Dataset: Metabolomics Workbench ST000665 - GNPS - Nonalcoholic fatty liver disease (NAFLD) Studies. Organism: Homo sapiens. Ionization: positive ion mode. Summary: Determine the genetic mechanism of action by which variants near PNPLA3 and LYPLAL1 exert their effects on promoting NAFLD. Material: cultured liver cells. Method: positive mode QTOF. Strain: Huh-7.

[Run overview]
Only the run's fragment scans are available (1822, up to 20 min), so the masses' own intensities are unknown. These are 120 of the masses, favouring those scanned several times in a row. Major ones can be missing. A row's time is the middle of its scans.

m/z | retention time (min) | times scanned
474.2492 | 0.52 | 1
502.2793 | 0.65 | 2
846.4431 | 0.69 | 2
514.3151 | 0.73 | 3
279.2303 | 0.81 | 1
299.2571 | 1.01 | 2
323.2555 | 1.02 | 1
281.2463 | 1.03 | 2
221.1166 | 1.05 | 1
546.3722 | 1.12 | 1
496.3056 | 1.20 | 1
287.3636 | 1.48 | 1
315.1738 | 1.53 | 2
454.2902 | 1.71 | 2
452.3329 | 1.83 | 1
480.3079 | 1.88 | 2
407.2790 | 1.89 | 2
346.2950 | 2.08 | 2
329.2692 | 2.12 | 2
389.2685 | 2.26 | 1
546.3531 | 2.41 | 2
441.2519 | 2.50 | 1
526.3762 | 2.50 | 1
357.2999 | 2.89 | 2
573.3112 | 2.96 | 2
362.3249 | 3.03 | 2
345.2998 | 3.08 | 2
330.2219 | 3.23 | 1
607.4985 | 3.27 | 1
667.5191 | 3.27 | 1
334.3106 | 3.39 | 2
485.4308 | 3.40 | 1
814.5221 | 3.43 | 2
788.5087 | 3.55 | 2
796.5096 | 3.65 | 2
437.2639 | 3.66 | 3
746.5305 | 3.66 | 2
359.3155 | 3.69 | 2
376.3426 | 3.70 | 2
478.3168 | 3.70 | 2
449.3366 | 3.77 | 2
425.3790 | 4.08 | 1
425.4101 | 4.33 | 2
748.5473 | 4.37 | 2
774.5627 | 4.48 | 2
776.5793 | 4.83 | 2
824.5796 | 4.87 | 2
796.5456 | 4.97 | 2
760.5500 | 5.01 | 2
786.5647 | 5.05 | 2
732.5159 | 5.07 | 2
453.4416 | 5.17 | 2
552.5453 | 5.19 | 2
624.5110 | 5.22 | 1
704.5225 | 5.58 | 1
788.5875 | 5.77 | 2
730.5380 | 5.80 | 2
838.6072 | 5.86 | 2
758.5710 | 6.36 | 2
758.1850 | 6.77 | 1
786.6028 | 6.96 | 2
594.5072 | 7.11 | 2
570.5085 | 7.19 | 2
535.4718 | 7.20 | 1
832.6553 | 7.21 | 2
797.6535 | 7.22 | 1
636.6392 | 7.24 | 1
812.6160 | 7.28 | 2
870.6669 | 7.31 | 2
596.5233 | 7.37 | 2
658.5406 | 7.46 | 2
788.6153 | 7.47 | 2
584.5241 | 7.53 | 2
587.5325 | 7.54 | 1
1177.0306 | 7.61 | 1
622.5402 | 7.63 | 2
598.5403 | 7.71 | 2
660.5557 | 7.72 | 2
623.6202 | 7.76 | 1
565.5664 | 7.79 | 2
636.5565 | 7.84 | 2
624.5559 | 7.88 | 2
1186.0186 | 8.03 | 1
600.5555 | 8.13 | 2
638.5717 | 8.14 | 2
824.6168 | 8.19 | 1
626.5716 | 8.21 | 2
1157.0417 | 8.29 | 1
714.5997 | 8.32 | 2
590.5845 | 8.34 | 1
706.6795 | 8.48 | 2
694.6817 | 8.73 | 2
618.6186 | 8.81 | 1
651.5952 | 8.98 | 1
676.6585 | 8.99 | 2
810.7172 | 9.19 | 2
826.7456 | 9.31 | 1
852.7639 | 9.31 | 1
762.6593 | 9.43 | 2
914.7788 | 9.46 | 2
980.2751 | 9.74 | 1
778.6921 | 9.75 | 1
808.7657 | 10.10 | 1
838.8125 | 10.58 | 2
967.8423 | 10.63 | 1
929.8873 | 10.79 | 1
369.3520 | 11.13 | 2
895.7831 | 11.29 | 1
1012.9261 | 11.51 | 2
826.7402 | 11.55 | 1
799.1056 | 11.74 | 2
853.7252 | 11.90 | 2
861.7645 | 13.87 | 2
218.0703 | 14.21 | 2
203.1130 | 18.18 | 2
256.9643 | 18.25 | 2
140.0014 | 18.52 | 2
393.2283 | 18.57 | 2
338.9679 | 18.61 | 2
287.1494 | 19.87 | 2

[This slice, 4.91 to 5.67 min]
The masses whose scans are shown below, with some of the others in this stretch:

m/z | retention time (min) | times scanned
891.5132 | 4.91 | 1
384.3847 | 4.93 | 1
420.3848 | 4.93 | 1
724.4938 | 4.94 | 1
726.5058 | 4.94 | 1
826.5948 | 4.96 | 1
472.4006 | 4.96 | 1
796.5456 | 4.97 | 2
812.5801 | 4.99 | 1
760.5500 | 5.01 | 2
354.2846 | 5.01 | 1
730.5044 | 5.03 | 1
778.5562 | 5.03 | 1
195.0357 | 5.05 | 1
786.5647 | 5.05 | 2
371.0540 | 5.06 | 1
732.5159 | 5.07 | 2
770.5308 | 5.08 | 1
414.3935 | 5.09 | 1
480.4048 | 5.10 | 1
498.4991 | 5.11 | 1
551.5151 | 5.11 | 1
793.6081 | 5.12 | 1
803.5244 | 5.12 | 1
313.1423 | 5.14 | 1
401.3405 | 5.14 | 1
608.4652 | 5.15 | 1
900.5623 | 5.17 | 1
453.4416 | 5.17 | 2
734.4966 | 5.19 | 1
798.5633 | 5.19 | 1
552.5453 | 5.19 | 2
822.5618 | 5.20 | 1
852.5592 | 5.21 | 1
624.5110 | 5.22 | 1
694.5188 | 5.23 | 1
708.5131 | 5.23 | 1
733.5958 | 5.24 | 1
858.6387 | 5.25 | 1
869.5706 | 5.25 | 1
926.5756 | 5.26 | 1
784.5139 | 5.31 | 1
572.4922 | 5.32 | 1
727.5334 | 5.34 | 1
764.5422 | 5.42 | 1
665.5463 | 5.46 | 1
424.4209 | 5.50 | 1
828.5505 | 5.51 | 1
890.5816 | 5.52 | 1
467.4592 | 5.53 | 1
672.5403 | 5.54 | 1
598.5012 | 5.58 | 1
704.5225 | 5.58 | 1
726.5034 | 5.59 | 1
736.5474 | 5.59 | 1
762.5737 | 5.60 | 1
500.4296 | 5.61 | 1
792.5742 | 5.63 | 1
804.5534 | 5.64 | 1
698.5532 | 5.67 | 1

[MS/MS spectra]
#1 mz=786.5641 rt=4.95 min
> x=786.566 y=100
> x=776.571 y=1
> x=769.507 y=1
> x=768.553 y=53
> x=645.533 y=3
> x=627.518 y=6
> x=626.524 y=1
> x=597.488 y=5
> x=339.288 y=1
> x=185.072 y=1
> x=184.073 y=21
Tentative composition C43H81NO9P+.
Fragment ions:
  184.073: C5H15NO4P+
  597.488: C32H70O7P+
  768.553: C43H79NO8P+
  786.566: precursor

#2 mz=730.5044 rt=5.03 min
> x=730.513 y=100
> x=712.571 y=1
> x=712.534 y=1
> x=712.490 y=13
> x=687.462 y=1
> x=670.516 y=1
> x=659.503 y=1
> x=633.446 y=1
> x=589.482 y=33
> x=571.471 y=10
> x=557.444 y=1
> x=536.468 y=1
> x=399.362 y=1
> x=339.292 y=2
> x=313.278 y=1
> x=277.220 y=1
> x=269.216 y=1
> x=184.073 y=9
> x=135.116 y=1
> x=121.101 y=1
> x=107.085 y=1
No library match. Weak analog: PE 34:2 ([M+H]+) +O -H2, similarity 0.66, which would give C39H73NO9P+. Ranked ion formulas (unconfirmed): C39H73NO9P+ 0.27.

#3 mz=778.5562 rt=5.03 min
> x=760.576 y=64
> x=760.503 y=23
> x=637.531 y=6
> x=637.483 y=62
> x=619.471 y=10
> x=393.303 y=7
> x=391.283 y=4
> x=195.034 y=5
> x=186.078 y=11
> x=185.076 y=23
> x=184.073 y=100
Tentative composition C41H81NO10P+.
Fragment ions:
  184.073: C5H15NO4P+
  619.471: C34H68O7P+
  637.483: C34H70O8P+
  637.531: C39H74O4P+

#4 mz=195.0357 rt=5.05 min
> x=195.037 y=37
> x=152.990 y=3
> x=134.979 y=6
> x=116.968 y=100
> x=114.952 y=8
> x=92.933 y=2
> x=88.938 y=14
Reads as inorganic or metal-containing ion.

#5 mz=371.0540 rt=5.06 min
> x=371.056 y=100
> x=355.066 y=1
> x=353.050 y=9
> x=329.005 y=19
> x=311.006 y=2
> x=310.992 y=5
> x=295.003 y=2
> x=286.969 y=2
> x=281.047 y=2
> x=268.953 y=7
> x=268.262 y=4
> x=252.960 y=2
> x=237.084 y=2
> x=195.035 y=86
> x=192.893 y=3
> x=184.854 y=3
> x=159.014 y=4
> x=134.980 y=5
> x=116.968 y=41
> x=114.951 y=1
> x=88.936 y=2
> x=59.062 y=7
Reads as metal adduct ion.

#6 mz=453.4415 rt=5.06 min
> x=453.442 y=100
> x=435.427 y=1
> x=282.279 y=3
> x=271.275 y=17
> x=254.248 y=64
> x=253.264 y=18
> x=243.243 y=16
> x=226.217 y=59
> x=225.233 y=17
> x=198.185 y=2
Likely formula C28H56N2O2 ([M+H]+, ion C28H57N2O2+).
Fragment ions:
  225.233: C14H29N2+
  226.217: C14H28NO+
  243.243: C14H31N2O+
  253.264: C16H33N2+
  254.248: C16H32NO+
  271.275: C16H35N2O+
  282.279: C18H36NO+
  453.442: precursor
Structure candidates for C28H56N2O2 [M+H]+, most likely first:
  CCCCCCCCCCCCCC(=O)NCCNC(=O)CCCCCCCCCCC (in silico), p=0.18
  N-[4-(dodecanoylamino)butyl]dodecanamide, CCCCCCCCCCCC(=O)NCCCCNC(=O)CCCCCCCCCCC, p=0.03
  something else, p=0.79

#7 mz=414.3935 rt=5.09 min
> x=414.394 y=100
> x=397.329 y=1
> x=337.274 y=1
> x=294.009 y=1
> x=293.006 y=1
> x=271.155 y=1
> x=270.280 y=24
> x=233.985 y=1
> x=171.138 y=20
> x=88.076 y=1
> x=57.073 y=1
Ion formula C25H52NO3+; adduct and structure open. Class: Fatty Acyls.
Fragment ions:
  171.138: C10H19O2+
  270.280: C17H36NO+
  414.394: precursor

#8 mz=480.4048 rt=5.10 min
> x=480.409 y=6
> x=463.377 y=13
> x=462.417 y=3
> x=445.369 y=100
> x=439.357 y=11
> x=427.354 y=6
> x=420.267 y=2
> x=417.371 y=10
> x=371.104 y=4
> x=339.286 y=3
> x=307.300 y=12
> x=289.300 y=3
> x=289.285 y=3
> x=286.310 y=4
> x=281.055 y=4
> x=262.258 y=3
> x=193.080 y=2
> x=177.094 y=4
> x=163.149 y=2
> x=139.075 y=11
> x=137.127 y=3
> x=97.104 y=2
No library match. Ranked ion formulas (unconfirmed): C29H54NO4+ 0.87. If C29H54NO4+: assigned product ions: 463.377 C29H51O4+, 445.369 C29H49O3+, 307.300 C21H39O+, 139.075 C8H11O2+. Precursor loses H2O + NH3 to 445.369.

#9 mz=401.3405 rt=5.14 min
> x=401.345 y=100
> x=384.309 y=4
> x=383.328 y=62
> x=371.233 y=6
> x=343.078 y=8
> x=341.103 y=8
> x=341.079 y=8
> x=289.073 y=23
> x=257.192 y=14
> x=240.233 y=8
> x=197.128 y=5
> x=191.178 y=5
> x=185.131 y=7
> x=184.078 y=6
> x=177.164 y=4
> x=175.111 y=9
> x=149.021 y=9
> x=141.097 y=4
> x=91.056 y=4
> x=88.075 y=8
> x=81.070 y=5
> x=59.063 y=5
Likely formula C27H44O2 ([M+H]+, ion C27H45O2+).

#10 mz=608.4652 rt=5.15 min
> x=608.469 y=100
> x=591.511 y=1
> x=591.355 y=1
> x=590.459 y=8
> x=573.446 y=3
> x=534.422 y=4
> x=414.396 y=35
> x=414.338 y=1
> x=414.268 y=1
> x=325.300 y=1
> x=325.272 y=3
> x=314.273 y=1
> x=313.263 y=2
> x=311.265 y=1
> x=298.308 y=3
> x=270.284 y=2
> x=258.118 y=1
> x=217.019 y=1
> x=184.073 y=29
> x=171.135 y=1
Likely formula C32H66NO7P ([M+H]+, ion C32H67NO7P+). Class: Glycerophospholipids.
Fragment ions:
  184.073: C5H15NO4P+
  325.272: C20H37O3+
  414.396: C25H52NO3+
  590.459: C32H65NO6P+
  608.469: precursor

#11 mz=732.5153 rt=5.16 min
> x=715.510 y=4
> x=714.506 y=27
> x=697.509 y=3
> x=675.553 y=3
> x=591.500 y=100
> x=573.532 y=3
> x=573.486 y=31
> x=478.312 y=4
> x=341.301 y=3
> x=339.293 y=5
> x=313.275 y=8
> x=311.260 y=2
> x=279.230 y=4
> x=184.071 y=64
Tentative composition C39H75NO9P+. Class: Glycerophospholipids.
Fragment ions:
  313.275: C19H37O3+
  573.486: C37H65O4+
  591.500: C37H67O5+
  714.506: C39H73NO8P+

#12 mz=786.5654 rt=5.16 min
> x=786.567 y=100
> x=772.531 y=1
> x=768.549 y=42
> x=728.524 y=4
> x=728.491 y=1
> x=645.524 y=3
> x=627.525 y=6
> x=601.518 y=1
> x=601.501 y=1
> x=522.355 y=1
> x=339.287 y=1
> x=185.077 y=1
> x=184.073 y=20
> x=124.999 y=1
Tentative composition C43H81NO9P+. This scan alone may not settle the call.

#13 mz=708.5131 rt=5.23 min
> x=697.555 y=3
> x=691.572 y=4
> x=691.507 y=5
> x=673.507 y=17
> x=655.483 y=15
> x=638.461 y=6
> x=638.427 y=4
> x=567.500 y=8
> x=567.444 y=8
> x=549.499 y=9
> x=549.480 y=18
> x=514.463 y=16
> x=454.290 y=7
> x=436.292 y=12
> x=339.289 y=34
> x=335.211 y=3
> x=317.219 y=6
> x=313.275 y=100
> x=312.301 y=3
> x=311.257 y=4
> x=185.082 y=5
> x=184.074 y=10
Tentative composition C37H75NO9P+. This scan alone may not settle the call.
Fragment ions:
  184.074: C5H15NO4P+
  185.082: C9H13O4+
  311.257: C19H35O3+
  313.275: C19H37O3+
  339.289: C21H39O3+
  514.463: C34H60NO2+
  549.499: C32H70O4P+
  567.500: C35H67O5+

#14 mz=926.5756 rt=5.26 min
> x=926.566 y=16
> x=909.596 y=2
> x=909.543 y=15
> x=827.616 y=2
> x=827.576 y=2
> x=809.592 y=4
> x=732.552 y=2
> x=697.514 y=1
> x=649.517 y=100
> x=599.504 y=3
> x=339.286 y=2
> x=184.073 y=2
phosphatidylinositol; PI 40:7; C49H81O13P; [M+NH4]+.

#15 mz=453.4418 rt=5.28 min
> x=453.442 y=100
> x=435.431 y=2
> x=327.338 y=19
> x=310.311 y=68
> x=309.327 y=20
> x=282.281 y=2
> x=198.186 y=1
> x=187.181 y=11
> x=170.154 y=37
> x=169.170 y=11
Ion formula C28H57N2O2+; adduct and structure open. Class: Fatty Acyls.
Fragment ions:
  169.170: C10H21N2+
  170.154: C10H20NO+
  187.181: C10H23N2O+
  309.327: C20H41N2+
  310.311: C20H40NO+
  327.338: C20H43N2O+
  453.442: precursor

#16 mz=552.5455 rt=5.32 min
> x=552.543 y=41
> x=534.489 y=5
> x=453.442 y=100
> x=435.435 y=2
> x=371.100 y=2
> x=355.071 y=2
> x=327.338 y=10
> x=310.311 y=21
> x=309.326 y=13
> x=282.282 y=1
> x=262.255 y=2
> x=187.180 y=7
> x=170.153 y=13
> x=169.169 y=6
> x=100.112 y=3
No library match. Ranked ion formulas (unconfirmed): C34H70N3O2+ 0.30.

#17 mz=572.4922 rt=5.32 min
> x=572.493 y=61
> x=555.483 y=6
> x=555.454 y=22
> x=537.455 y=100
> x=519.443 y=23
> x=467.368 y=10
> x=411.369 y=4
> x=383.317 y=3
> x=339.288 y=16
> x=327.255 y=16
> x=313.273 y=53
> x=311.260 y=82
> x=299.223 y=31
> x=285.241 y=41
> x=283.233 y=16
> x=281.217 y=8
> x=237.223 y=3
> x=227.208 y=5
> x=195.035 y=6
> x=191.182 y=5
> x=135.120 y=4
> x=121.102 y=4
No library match. Ranked ion formulas (unconfirmed): C33H66NO6+ 0.21. Precursor loses H2O + NH3 to 537.455.

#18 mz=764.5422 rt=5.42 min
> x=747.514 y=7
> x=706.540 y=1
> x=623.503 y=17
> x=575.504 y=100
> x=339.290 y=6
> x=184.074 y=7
PG 34:2, C40H75O10P, [M+NH4]+; phosphatidylglycerol (or its isomer BMP) by its class-specific fragments.
Fragment ions:
  339.290: C21H39O3+
  575.504: C37H67O4+
  623.503: C34H72O7P+
  747.514: C40H76O10P+

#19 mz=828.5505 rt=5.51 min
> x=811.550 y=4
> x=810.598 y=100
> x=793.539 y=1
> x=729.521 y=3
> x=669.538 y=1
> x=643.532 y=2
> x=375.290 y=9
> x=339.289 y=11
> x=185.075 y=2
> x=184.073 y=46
Tentative composition C48H79NO8P+.

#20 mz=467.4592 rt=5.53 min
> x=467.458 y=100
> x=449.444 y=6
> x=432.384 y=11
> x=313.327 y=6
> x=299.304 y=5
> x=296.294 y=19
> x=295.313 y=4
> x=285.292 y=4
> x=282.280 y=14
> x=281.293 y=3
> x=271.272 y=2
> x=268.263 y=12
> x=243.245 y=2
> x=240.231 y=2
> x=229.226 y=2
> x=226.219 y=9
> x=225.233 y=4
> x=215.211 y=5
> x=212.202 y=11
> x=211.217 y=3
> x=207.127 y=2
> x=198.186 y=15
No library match. Ranked ion formulas (unconfirmed): C29H59N2O2+ 0.26.

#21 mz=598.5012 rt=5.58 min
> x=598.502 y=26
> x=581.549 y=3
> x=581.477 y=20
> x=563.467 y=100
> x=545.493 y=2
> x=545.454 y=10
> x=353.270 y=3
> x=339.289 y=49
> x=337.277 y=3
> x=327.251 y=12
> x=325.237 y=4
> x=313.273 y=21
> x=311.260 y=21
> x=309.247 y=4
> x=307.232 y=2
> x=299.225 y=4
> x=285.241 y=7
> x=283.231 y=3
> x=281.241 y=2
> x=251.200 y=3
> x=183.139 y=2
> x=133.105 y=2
Likely formula C35H64O6 ([M+NH4]+, ion C35H68NO6+). Class: Glycerolipids.
Fragment ions:
  285.241: C17H33O3+
  311.260: C19H35O3+
  313.273: C19H37O3+
  339.289: C21H39O3+
  545.454: C35H61O4+
  563.467: C35H63O5+
  581.477: C35H65O6+
  598.502: precursor

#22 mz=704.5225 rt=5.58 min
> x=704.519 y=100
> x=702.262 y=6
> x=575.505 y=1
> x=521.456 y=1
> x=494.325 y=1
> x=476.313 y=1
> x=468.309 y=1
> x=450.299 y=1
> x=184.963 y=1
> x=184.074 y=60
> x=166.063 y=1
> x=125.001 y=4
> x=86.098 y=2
phosphatidylcholine; PC 30:1; C38H74NO8P; [M+H]+.
Fragment ions:
  125.001: C2H6O4P+
  184.074: C5H15NO4P+
  704.519: precursor

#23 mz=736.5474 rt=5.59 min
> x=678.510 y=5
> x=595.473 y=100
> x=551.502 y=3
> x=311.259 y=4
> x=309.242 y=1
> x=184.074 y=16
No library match. Ranked ion formulas (unconfirmed): C39H79NO9P+ 0.63. The first would be C39H78NO9P as [M+H]+. If C39H79NO9P+: fragment formulas: 678.510 C36H73NO8P+, 595.473 C32H68O7P+, 311.259 C19H35O3+, 184.074 C5H15NO4P+.

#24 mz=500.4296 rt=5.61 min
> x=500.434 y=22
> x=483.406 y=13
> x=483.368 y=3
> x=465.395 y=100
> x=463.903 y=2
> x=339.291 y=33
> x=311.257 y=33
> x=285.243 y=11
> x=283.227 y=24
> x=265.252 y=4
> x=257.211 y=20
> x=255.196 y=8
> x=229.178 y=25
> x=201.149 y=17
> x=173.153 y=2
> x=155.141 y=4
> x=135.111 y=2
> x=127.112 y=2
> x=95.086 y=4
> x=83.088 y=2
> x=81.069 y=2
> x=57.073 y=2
Level 3: DG 26:1 | C29H54O5 | [M+NH4]+.
Fragment ions:
  201.149: C11H21O3+
  255.196: C15H27O3+
  257.211: C15H29O3+
  265.252: C18H33O+
  283.227: C17H31O3+
  285.243: C17H33O3+
  311.257: C19H35O3+
  339.291: C21H39O3+
  465.395: C29H53O4+
  483.406: C29H55O5+
  500.434: precursor

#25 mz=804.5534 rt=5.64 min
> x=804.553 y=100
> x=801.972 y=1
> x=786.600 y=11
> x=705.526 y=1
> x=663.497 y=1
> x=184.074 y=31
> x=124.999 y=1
phosphatidylcholine; PC 38:7; C46H78NO8P; [M+H]+.
Fragment ions:
  184.074: C5H15NO4P+
  804.553: precursor

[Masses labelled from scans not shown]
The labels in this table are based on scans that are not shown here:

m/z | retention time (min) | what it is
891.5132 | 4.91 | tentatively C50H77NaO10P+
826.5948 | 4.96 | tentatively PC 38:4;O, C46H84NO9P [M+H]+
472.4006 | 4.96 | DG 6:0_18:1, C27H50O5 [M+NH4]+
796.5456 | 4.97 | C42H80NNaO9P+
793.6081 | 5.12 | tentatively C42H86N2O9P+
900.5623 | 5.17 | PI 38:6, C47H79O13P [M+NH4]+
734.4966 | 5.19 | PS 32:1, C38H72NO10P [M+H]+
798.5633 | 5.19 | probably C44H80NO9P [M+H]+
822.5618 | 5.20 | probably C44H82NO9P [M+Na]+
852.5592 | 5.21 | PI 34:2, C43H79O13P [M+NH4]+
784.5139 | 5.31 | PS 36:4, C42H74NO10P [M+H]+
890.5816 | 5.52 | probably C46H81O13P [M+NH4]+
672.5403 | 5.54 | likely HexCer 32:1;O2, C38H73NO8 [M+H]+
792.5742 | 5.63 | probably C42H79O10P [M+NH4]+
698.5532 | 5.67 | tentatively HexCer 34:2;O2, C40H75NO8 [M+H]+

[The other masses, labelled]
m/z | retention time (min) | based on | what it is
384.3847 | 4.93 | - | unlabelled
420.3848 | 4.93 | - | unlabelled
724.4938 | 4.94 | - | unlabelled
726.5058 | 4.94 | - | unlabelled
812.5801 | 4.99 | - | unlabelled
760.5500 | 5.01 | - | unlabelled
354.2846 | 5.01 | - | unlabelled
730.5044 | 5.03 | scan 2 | unlabelled
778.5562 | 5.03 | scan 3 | tentatively C41H81NO10P+
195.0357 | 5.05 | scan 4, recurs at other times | probably an inorganic or metal-containing ion (perhaps background, or a peak's tail)
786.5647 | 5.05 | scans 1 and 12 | tentatively C43H81NO9P+
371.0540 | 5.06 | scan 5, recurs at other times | probably a metal adduct ion (perhaps background, or a peak's tail)
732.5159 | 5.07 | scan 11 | tentatively C39H75NO9P+
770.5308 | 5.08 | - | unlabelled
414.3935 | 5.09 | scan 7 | C25H52NO3+
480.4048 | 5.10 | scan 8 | unlabelled
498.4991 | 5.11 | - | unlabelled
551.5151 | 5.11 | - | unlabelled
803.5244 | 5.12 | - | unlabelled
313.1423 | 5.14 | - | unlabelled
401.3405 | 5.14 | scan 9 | probably C27H44O2 [M+H]+
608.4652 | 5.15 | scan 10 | probably C32H66NO7P [M+H]+
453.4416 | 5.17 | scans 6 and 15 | probably C28H56N2O2 [M+H]+
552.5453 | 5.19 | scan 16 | unlabelled
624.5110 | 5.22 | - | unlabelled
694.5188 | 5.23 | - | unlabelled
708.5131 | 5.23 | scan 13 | tentatively C37H75NO9P+
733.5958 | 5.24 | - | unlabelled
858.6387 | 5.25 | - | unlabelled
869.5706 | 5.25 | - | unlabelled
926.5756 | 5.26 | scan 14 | PI 40:7, C49H81O13P [M+NH4]+
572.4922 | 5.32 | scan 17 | unlabelled
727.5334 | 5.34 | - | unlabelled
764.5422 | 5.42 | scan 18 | PG 34:2 or its isomer BMP, C40H75O10P [M+NH4]+
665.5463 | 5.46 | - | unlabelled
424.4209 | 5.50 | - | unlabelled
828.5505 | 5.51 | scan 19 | tentatively C48H79NO8P+
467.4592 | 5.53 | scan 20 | unlabelled
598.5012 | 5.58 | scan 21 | probably C35H64O6 [M+NH4]+
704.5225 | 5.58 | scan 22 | PC 30:1, C38H74NO8P [M+H]+
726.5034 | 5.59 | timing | probably [M+Na]+ of the molecule that gives 704.5225 (PC 30:1)
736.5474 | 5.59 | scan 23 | unlabelled
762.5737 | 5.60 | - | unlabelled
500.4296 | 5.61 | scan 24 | DG 26:1, C29H54O5 [M+NH4]+
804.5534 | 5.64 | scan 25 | PC 38:7, C46H78NO8P [M+H]+

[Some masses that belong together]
- At 5.58 min, 2 masses probably come from one molecule, PC 30:1 (C38H74NO8P): 704.5225 [M+H]+ and 726.5034 [M+Na]+.